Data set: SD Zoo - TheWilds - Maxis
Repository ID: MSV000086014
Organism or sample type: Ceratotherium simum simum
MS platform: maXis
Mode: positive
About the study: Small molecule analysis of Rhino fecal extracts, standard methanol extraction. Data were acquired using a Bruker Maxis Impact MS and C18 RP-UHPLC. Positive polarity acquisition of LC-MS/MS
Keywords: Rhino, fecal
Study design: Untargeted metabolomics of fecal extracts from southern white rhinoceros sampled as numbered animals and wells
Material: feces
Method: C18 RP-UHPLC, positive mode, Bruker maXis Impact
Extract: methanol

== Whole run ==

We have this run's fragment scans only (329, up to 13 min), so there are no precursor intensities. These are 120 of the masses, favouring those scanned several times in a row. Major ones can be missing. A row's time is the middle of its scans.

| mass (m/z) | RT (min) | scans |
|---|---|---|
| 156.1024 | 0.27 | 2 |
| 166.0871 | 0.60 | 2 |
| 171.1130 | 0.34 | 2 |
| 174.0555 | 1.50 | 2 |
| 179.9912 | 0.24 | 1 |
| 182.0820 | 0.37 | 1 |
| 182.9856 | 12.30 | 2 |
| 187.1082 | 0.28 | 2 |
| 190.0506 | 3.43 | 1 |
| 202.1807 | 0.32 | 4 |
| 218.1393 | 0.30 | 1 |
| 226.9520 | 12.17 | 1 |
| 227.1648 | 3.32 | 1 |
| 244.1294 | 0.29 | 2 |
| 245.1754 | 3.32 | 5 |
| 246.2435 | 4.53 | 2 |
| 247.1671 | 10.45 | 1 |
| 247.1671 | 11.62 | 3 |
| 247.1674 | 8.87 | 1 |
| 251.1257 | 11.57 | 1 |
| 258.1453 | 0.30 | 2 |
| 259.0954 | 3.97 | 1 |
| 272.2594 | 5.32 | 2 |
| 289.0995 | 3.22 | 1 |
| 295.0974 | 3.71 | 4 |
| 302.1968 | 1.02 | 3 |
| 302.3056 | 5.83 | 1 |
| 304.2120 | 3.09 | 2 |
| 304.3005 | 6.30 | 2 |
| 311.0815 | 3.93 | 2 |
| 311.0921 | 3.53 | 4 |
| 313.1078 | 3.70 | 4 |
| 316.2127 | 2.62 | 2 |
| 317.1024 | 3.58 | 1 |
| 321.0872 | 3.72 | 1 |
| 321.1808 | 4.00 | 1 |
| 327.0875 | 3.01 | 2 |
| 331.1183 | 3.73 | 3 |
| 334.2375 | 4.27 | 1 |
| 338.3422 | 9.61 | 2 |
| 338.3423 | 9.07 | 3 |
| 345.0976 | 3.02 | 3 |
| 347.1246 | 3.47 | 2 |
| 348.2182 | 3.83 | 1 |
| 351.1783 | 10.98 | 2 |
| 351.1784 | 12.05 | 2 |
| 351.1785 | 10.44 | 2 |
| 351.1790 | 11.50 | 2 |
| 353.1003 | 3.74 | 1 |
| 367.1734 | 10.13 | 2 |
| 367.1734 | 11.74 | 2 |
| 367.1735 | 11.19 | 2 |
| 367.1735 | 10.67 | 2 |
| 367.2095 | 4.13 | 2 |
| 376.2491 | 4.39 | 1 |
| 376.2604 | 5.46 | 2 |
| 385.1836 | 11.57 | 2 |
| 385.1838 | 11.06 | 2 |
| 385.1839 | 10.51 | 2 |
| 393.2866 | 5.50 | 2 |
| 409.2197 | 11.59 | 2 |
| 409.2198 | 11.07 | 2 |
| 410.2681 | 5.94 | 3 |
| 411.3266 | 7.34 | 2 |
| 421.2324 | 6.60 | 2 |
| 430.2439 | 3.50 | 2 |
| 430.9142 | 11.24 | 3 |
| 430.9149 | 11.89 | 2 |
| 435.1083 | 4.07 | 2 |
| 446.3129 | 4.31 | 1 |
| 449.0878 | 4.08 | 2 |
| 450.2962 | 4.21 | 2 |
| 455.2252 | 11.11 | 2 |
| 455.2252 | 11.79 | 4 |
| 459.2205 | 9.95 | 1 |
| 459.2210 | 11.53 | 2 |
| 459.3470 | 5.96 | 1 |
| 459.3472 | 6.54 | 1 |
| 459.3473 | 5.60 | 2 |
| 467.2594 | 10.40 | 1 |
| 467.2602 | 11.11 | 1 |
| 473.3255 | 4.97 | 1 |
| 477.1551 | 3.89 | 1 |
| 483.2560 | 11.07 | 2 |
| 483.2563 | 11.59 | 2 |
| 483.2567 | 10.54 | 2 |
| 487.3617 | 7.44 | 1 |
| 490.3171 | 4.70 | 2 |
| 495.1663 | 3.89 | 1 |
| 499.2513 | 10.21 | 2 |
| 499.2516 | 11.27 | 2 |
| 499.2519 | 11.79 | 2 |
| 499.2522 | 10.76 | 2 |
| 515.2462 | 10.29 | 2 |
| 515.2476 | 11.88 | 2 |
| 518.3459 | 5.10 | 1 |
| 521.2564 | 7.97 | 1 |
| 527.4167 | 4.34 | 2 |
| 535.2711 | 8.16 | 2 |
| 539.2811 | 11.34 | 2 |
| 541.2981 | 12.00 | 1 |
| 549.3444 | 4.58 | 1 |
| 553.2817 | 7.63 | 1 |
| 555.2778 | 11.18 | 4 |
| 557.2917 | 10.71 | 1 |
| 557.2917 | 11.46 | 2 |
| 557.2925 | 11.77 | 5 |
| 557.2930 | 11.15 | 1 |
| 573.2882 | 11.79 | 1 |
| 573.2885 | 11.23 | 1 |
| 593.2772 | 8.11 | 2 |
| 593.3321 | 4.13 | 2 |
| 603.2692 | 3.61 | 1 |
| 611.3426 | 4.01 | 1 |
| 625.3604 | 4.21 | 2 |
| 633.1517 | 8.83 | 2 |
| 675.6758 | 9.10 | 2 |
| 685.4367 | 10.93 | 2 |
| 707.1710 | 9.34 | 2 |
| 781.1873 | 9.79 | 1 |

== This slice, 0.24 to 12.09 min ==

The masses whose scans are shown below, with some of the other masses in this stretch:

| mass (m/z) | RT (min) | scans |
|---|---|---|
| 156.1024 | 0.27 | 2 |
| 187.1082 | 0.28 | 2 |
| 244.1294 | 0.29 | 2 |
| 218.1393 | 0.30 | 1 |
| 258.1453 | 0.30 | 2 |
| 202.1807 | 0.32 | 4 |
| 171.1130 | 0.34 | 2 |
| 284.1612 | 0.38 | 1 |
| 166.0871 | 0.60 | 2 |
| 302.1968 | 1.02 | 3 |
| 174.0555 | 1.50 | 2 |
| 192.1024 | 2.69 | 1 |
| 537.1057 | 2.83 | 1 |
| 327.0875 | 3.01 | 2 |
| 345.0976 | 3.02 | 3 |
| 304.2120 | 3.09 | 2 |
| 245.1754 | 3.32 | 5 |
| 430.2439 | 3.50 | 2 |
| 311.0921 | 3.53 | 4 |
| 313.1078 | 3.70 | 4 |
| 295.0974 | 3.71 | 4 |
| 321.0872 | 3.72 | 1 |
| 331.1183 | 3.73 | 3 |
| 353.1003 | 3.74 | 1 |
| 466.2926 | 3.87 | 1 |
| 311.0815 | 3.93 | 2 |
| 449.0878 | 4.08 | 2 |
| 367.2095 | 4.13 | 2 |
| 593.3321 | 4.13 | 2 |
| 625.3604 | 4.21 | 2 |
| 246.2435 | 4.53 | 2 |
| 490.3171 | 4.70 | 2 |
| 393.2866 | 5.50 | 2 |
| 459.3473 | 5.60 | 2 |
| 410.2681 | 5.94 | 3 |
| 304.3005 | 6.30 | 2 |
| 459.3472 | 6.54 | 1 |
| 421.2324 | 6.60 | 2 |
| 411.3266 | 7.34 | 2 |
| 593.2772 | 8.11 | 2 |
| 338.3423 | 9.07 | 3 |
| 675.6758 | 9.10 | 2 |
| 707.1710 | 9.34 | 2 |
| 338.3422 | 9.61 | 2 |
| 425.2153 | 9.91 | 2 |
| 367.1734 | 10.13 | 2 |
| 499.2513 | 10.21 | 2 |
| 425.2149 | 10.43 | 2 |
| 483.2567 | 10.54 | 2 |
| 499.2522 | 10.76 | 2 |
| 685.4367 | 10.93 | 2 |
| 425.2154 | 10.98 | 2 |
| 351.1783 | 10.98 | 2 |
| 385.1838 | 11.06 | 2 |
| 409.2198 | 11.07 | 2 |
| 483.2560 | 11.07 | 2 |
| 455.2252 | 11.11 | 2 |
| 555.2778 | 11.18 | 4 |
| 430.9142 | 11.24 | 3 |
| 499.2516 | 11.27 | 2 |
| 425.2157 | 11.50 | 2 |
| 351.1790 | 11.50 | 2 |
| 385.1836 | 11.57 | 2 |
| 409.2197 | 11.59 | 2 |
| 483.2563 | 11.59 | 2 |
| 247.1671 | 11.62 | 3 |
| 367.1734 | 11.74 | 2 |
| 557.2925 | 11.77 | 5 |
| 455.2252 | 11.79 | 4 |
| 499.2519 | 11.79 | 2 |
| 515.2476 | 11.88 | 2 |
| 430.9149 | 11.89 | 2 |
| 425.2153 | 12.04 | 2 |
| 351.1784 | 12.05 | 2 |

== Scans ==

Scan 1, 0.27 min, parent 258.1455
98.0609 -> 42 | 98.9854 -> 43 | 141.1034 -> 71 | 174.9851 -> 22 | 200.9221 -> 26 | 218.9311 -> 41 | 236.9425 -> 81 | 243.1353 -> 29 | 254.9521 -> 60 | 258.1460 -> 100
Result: Ion formula probably C11H20N3O4+. A better scan would help confirm this. Some main peaks are unassigned, so the spectrum may be mixed.

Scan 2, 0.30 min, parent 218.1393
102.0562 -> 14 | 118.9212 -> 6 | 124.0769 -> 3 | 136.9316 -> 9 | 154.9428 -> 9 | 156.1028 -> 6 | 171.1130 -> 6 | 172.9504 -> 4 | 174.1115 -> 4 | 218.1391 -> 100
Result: Ion formula probably C10H20NO4+.

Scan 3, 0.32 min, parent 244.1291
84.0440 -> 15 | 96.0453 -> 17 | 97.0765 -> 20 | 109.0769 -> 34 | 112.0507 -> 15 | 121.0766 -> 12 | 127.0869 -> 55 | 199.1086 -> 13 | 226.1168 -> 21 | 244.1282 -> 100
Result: Neutral losses: CH3NO to 199.1086. Tentative formulas, best first: C10H18N3O4+ 0.88. Top candidate: [M+H]+ of C10H17N3O4. Under C10H18N3O4+: fragment formulas: 226.1168 C10H16N3O3+, 199.1086 C9H15N2O3+, 127.0869 C6H11N2O+, 121.0766 C7H9N2+, 112.0507 C4H6N3O+, 109.0769 C6H9N2+, 97.0765 C5H9N2+, 96.0453 C5H6NO+, 84.0440 C4H6NO+. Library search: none.

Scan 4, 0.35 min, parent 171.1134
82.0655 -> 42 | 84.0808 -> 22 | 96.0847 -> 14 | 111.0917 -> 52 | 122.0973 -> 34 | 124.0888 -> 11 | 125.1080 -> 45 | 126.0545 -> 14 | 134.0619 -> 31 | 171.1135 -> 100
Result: Ion C8H15N2O2+, likely [M+H]+ of C8H14N2O2; structure open. Confidence 0.73.
Annotated peaks:
82.0655 = C5H8N+
84.0808 = C5H10N+
111.0917 = C6H11N2+
125.1080 = C7H13N2+
126.0545 = C6H8NO2+
171.1135 = C8H15N2O2+ precursor

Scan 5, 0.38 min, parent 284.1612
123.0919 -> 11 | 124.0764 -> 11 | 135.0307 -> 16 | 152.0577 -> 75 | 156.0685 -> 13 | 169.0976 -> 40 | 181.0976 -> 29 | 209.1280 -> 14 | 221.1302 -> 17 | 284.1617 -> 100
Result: Ion formula probably C13H22N3O4+. A better scan would help confirm this. Confidence 0.73.
Annotated peaks:
123.0919 = C7H11N2+
124.0764 = C7H10NO+
169.0976 = C8H13N2O2+
181.0976 = C9H13N2O2+
209.1280 = C11H17N2O2+
221.1302 = C12H17N2O2+
284.1617 = C13H22N3O4+ precursor

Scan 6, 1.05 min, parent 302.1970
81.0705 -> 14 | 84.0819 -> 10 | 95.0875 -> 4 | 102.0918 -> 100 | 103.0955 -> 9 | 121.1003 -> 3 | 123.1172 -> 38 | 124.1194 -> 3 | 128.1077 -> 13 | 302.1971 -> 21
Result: Tentatively CC1(C)CC(OC(=O)CCC(=O)O)CC(C)(C)N1CCO (C15H27NO5, [M+H]+). Confidence 0.65.
Annotated peaks:
81.0705 = C6H9+
84.0819 = C5H10N+
102.0918 = C5H12NO+
123.1172 = C9H15+
128.1077 = C7H14NO+
302.1971 = C15H28NO5+ precursor
Structure candidates for C15H27NO5 [M+H]+, most likely first:
CC1(C)CC(OC(=O)CCC(=O)O)CC(C)(C)N1CCO (0.65)
CC1(C)CC(O)CC(C)(C)N1CCOC(=O)CCC(=O)O (0.05)
CCON1C(C)(C)CC(OC(=O)CCC(=O)O)CC1(C)C (0.04)
CC(O)N1C(C)(C)CC(OC(=O)CCC(=O)O)CC1(C)C (0.03)
none of these (0.23)

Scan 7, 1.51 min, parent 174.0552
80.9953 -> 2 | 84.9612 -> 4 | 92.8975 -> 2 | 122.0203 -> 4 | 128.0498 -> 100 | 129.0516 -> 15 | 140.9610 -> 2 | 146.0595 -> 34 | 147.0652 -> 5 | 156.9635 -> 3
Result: Tentatively 2-quinolinecarboxylic acid, O=C(O)c1ccc2ccccc2n1 (C10H7NO2, [M+H]+). Confidence 0.64.
Annotated peaks:
128.0498 = C9H6N+
146.0595 = C9H8NO+
Structure candidates for C10H7NO2 [M+H]+, most likely first:
2-quinolinecarboxylic acid, O=C(O)c1ccc2ccccc2n1 (0.64)
none of these (0.36)

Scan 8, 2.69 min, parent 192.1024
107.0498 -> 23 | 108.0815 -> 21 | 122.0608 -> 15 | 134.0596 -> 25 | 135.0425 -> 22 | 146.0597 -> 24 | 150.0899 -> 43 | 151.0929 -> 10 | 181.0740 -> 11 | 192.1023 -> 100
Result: Composition C11H14NO2+; not identified further. Confidence 1.00.
Annotated peaks:
107.0498 = C7H7O+
108.0815 = C7H10N+
122.0608 = C7H8NO+
134.0596 = C8H8NO+
146.0597 = C9H8NO+
192.1023 = C11H14NO2+ precursor

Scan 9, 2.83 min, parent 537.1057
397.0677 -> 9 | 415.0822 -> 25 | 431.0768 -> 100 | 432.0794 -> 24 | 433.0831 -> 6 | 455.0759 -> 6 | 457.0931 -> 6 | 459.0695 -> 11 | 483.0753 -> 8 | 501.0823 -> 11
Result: Ion C27H21O12+, likely [M+H]+ of C27H20O12; structure open. Confidence 0.81.
Annotated peaks:
397.0677 = C24H13O6+
415.0822 = C24H15O7+
431.0768 = C24H15O8+
455.0759 = C26H15O8+
457.0931 = C26H17O8+
459.0695 = C25H15O9+
483.0753 = C27H15O9+
501.0823 = C27H17O10+

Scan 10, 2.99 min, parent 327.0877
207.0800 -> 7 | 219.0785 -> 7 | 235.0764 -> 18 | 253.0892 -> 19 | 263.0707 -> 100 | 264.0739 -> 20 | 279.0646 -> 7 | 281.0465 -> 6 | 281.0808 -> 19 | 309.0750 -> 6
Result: Ion C18H15O6+, likely [M+H]+ of C18H14O6; structure open. Confidence 0.85.
Annotated peaks:
207.0800 = C15H11O+
235.0764 = C16H11O2+
253.0892 = C16H13O3+
263.0707 = C17H11O3+
279.0646 = C17H11O4+
281.0465 = C16H9O5+
281.0808 = C17H13O4+
309.0750 = C18H13O5+

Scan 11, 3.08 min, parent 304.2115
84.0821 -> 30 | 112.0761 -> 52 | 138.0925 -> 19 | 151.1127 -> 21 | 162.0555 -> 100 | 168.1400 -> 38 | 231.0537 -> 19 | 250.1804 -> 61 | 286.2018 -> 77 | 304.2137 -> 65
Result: Ion C15H30NO5+, likely [M+H]+ of C15H29NO5; structure open. Confidence 0.97. Class: Fatty Acyls.
Annotated peaks:
84.0821 = C5H10N+
112.0761 = C6H10NO+
138.0925 = C8H12NO+
151.1127 = C10H15O+
168.1400 = C10H18NO+
250.1804 = C15H24NO2+
286.2018 = C15H28NO4+
304.2137 = C15H30NO5+ precursor
Structure candidates for C15H29NO5 [M+H]+, most likely first:
O=C(O)CCCCCCCC(O)CNCCCCC(=O)O (in silico) (0.11)
none of these (0.89)

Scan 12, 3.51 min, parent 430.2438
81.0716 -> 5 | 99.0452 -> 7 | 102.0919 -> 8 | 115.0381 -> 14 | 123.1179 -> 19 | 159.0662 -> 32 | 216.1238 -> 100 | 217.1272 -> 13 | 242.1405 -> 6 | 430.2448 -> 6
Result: [M+H]+ of C21H35NO8, probably COC(=O)CCC(=O)OCCN1C(C)(C)CC(OC(=O)CCC(=O)OC)CC1(C)C. Confidence 0.78.
Annotated peaks:
81.0716 = C6H9+
99.0452 = C5H7O2+
102.0919 = C5H12NO+
115.0381 = C5H7O3+ (piece *C(=O)CCC(=O)OC)
123.1179 = C9H15+
159.0662 = C7H11O4+ (piece *CCOC(=O)CCC(=O)OC)
216.1238 = C10H18NO4+
242.1405 = C12H20NO4+
430.2448 = C21H36NO8+ precursor
Structure candidates for C21H35NO8 [M+H]+, most likely first:
COC(=O)CCC(=O)OCCN1C(C)(C)CC(OC(=O)CCC(=O)OC)CC1(C)C (0.78)
none of these (0.22)

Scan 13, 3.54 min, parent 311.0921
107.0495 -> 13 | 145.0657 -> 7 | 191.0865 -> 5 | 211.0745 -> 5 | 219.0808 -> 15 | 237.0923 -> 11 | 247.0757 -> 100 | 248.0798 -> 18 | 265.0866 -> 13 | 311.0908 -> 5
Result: Ion C18H15O5+, likely [M+H]+ of C18H14O5; structure open. Confidence 0.88.
Annotated peaks:
107.0495 = C7H7O+
145.0657 = C10H9O+
191.0865 = C15H11+
211.0745 = C14H11O2+
219.0808 = C16H11O+
237.0923 = C16H13O2+
247.0757 = C17H11O2+
265.0866 = C17H13O3+
311.0908 = C18H15O5+ precursor

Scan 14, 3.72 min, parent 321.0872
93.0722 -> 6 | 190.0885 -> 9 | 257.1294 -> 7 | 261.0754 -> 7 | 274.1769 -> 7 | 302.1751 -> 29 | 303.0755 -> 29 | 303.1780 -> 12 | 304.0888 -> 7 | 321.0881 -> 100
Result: Composition C18H13N2O4+; not identified further. A better scan would help confirm this.

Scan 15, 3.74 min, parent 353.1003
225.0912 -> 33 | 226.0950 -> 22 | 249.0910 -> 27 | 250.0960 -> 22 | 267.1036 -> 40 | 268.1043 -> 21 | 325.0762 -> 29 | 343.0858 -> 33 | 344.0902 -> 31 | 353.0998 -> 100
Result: Ion formula probably C18H18NaO6+. A better scan would help confirm this. Confidence 0.79.
Annotated peaks:
267.1036 = C17H15O3+
353.0998 = C18H18NaO6+ precursor

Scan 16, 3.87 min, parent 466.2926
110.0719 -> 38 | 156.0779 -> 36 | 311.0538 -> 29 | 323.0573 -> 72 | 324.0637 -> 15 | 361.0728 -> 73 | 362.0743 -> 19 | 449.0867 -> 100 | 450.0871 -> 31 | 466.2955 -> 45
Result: Ion formula probably C24H40N3O6+. A better scan would help confirm this. Some main peaks are unassigned, so the spectrum may be mixed.

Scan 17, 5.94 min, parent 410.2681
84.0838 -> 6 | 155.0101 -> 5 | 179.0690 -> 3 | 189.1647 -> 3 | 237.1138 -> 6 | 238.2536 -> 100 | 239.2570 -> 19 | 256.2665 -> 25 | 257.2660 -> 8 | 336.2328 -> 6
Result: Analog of LPE O-18:1; mass difference -56.0626, -C4H8. (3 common, 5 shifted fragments) Formula C19H40NO6P, [M+H]+. Most simply C4H8 fewer (shorter chain), position undetermined. Treat the relationship as a lead only.
Annotated peaks:
155.0101 = C3H8O5P+
238.2536 = C16H32N+
256.2665 = C16H34NO+
336.2328 = C16H35NO4P+

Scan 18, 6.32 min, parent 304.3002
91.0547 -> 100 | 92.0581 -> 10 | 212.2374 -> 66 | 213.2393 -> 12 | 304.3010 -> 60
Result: [M]+ of C21H38N: Benzododecinium, CCCCCCCCCCCC[N+](C)(C)Cc1ccccc1, or an isomer much like it. Confidence 0.96.
Annotated peaks:
91.0547 = C7H7+
212.2374 = C14H30N+
304.3010 = C21H38N+ precursor

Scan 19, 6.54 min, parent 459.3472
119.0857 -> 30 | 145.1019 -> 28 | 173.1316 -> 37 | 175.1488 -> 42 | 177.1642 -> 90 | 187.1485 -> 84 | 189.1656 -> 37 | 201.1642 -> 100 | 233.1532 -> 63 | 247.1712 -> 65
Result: Ion C29H47O4+, likely [M+H]+ of C29H46O4; structure open. Confidence 0.98. Class: Prenol lipids.
Annotated peaks:
119.0857 = C9H11+
145.1019 = C11H13+
173.1316 = C13H17+
175.1488 = C13H19+
177.1642 = C13H21+
187.1485 = C14H19+
189.1656 = C14H21+
201.1642 = C15H21+
233.1532 = C15H21O2+
247.1712 = C16H23O2+

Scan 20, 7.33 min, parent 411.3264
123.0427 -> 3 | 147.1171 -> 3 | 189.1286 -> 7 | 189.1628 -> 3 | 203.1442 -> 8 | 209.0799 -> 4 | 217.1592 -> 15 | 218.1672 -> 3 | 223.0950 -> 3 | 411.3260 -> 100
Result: Composition C28H43O2+; not identified further. Confidence 0.91.
Annotated peaks:
147.1171 = C11H15+
189.1286 = C13H17O+
189.1628 = C14H21+
203.1442 = C14H19O+
217.1592 = C15H21O+
411.3260 = C28H43O2+ precursor

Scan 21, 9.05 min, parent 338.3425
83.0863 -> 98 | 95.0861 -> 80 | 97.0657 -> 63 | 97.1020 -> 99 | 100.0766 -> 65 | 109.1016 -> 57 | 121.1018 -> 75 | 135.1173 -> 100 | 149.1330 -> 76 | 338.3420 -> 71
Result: Composition C22H44NO+; not identified further. Confidence 1.00.
Annotated peaks:
83.0863 = C6H11+
95.0861 = C7H11+
97.0657 = C6H9O+
97.1020 = C7H13+
100.0766 = C5H10NO+
109.1016 = C8H13+
121.1018 = C9H13+
135.1173 = C10H15+
149.1330 = C11H17+
338.3420 = C22H44NO+ precursor

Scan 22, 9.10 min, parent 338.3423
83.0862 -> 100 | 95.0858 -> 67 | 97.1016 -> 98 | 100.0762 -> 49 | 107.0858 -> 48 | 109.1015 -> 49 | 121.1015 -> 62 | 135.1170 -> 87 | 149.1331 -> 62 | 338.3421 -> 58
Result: Composition C22H44NO+; not identified further. Confidence 1.00.
Annotated peaks:
83.0862 = C6H11+
95.0858 = C7H11+
97.1016 = C7H13+
100.0762 = C5H10NO+
107.0858 = C8H11+
109.1015 = C8H13+
121.1015 = C9H13+
135.1170 = C10H15+
149.1331 = C11H17+
338.3421 = C22H44NO+ precursor

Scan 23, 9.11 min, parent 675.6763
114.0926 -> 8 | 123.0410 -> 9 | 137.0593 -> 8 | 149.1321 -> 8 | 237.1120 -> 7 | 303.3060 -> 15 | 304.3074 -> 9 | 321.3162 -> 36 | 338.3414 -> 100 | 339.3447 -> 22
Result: Composition C44H87N2O2+; not identified further. Confidence 0.99.
Annotated peaks:
114.0926 = C6H12NO+
149.1321 = C11H17+
303.3060 = C22H39+
321.3162 = C22H41O+
338.3414 = C22H44NO+

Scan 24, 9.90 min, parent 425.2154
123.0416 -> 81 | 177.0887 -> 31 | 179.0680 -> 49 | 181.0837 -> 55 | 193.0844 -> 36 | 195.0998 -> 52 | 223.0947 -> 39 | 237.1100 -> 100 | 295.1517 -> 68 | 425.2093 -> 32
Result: Ion C20H34NaO8+, likely [M+Na]+ of C20H34O8; structure open. Confidence 0.90.
Annotated peaks:
177.0887 = C9H14NaO2+
179.0680 = C8H12NaO3+
181.0837 = C8H14NaO3+
195.0998 = C9H16NaO3+
223.0947 = C10H16NaO4+

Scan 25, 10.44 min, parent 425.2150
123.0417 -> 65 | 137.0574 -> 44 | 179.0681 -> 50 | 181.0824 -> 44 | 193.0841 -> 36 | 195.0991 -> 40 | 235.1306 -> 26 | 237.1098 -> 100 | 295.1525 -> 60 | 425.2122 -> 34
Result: Ion C20H34NaO8+, likely [M+Na]+ of C20H34O8; structure open. Confidence 0.90.
Annotated peaks:
179.0681 = C8H12NaO3+
181.0824 = C8H14NaO3+
193.0841 = C9H14NaO3+
195.0991 = C9H16NaO3+
235.1306 = C12H20NaO3+
425.2122 = C20H34NaO8+ precursor

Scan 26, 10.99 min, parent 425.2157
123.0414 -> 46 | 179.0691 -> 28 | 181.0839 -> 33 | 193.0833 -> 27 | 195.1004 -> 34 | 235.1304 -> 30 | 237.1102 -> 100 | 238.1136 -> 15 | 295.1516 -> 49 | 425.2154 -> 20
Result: Ion C20H34NaO8+, likely [M+Na]+ of C20H34O8; structure open. Confidence 0.91.
Annotated peaks:
181.0839 = C8H14NaO3+
193.0833 = C9H14NaO3+
235.1304 = C12H20NaO3+
295.1516 = C14H24NaO5+
425.2154 = C20H34NaO8+ precursor

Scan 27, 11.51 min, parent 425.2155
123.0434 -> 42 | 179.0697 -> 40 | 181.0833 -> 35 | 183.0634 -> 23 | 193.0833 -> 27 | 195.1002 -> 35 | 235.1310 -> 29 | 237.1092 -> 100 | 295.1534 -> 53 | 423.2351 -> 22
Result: Ion C20H34NaO8+, likely [M+Na]+ of C20H34O8; structure open. Confidence 0.90.
Annotated peaks:
181.0833 = C8H14NaO3+
183.0634 = C7H12NaO4+
193.0833 = C9H14NaO3+

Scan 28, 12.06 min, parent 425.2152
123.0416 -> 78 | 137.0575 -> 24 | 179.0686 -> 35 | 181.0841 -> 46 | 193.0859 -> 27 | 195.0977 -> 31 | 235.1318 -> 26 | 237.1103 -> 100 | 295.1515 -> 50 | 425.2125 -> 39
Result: Ion C20H34NaO8+, likely [M+Na]+ of C20H34O8; structure open. Confidence 0.90.
Annotated peaks:
179.0686 = C8H12NaO3+
181.0841 = C8H14NaO3+
195.0977 = C9H16NaO3+
295.1515 = C14H24NaO5+

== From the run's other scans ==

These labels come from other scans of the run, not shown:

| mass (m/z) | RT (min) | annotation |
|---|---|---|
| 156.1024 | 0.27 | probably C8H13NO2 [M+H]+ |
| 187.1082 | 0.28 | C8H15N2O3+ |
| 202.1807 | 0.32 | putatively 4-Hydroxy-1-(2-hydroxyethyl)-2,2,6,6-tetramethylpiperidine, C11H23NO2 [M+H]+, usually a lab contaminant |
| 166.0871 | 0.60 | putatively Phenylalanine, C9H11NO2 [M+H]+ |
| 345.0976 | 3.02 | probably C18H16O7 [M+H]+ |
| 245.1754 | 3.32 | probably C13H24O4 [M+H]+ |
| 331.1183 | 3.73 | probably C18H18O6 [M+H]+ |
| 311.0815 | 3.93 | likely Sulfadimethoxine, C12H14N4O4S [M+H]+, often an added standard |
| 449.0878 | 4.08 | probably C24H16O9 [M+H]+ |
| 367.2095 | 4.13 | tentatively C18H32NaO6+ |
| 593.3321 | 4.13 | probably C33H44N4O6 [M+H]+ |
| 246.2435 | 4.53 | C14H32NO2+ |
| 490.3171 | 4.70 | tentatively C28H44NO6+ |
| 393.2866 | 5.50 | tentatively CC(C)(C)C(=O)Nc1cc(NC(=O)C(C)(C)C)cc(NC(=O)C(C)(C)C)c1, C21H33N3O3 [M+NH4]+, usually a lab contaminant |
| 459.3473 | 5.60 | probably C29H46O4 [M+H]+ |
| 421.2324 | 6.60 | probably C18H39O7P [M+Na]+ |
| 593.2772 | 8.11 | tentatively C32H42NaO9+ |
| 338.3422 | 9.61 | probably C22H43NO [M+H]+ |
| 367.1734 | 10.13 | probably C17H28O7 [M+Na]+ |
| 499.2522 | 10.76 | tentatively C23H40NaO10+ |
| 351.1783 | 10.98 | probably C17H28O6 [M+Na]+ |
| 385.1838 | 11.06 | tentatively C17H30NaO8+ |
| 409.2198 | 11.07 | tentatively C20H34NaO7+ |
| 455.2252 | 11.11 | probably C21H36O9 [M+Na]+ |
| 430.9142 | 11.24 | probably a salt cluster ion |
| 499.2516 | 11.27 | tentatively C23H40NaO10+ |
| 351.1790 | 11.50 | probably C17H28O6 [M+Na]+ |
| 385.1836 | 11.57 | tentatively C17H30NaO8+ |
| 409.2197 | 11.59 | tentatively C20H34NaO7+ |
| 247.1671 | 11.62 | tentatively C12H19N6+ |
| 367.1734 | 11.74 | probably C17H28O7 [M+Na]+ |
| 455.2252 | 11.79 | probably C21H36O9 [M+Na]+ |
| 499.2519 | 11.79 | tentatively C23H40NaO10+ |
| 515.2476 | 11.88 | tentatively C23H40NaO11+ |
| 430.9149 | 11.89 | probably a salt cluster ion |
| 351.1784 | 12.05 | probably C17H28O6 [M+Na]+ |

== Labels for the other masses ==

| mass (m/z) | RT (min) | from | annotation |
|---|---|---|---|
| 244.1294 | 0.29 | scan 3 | unlabelled |
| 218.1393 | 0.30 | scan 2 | tentatively C10H20NO4+ |
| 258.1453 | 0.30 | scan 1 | tentatively C11H20N3O4+ (the spectrum may be mixed) |
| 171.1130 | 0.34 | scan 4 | probably C8H14N2O2 [M+H]+ |
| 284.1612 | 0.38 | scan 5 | tentatively C13H22N3O4+ |
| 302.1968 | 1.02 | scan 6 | tentatively CC1(C)CC(OC(=O)CCC(=O)O)CC(C)(C)N1CCO, C15H27NO5 [M+H]+, usually a lab contaminant |
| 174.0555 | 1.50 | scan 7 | tentatively 2-quinolinecarboxylic acid, C10H7NO2 [M+H]+ |
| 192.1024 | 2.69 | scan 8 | C11H14NO2+ |
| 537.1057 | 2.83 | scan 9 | probably C27H20O12 [M+H]+ |
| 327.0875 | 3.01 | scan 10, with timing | probably [M+H-H2O]+ of the molecule that gives 345.0976 (C18H16O7) |
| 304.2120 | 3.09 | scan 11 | probably C15H29NO5 [M+H]+ |
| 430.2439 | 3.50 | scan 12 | likely COC(=O)CCC(=O)OCCN1C(C)(C)CC(OC(=O)CCC(=O)OC)CC1(C)C, C21H35NO8 [M+H]+, usually a lab contaminant |
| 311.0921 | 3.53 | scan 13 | probably C18H14O5 [M+H]+ |
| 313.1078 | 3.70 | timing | probably [M+H-H2O]+ of the molecule that gives 331.1183 (C18H18O6) |
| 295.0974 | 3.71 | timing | probably [M+H-2H2O]+ of the molecule that gives 331.1183 (C18H18O6) |
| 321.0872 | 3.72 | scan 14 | probably C18H13N2O4+ |
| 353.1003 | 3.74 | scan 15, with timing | probably [M+Na]+ of the molecule that gives 331.1183 (C18H18O6) |
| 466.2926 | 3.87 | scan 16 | tentatively C24H40N3O6+ (the spectrum may be mixed) |
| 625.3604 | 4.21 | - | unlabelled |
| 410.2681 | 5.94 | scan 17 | probably C19H40NO6P [M+H]+ |
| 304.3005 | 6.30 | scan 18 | Benzododecinium or an isomer, C21H38N [M]+, usually a lab contaminant |
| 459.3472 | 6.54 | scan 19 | probably C29H46O4 [M+H]+ |
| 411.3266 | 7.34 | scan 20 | C28H43O2+ |
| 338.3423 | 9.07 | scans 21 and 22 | C22H44NO+ |
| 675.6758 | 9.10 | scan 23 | C44H87N2O2+ |
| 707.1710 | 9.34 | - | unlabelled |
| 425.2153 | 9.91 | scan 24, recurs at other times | probably C20H34O8 [M+Na]+ (perhaps background, or a peak's tail) |
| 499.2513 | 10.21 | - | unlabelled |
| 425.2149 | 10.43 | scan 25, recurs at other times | probably C20H34O8 [M+Na]+ (perhaps background, or a peak's tail) |
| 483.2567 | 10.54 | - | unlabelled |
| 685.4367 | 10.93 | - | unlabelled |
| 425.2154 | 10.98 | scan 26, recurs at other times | probably C20H34O8 [M+Na]+ (perhaps background, or a peak's tail) |
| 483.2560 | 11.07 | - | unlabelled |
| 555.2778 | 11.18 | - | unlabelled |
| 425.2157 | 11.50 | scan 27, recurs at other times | probably C20H34O8 [M+Na]+ (perhaps background, or a peak's tail) |
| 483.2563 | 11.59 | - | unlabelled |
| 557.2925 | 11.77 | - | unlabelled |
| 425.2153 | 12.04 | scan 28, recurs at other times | probably C20H34O8 [M+Na]+ (perhaps background, or a peak's tail) |

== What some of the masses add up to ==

- At 3.02 min, 2 masses probably come from one molecule, C18H16O7: 345.0976 [M+H]+ and 327.0875 [M+H-H2O]+.
- At 3.73 min, 4 masses probably come from one molecule, C18H18O6: 331.1183 [M+H]+, 353.1003 [M+Na]+, 313.1078 [M+H-H2O]+ and 295.0974 [M+H-2H2O]+.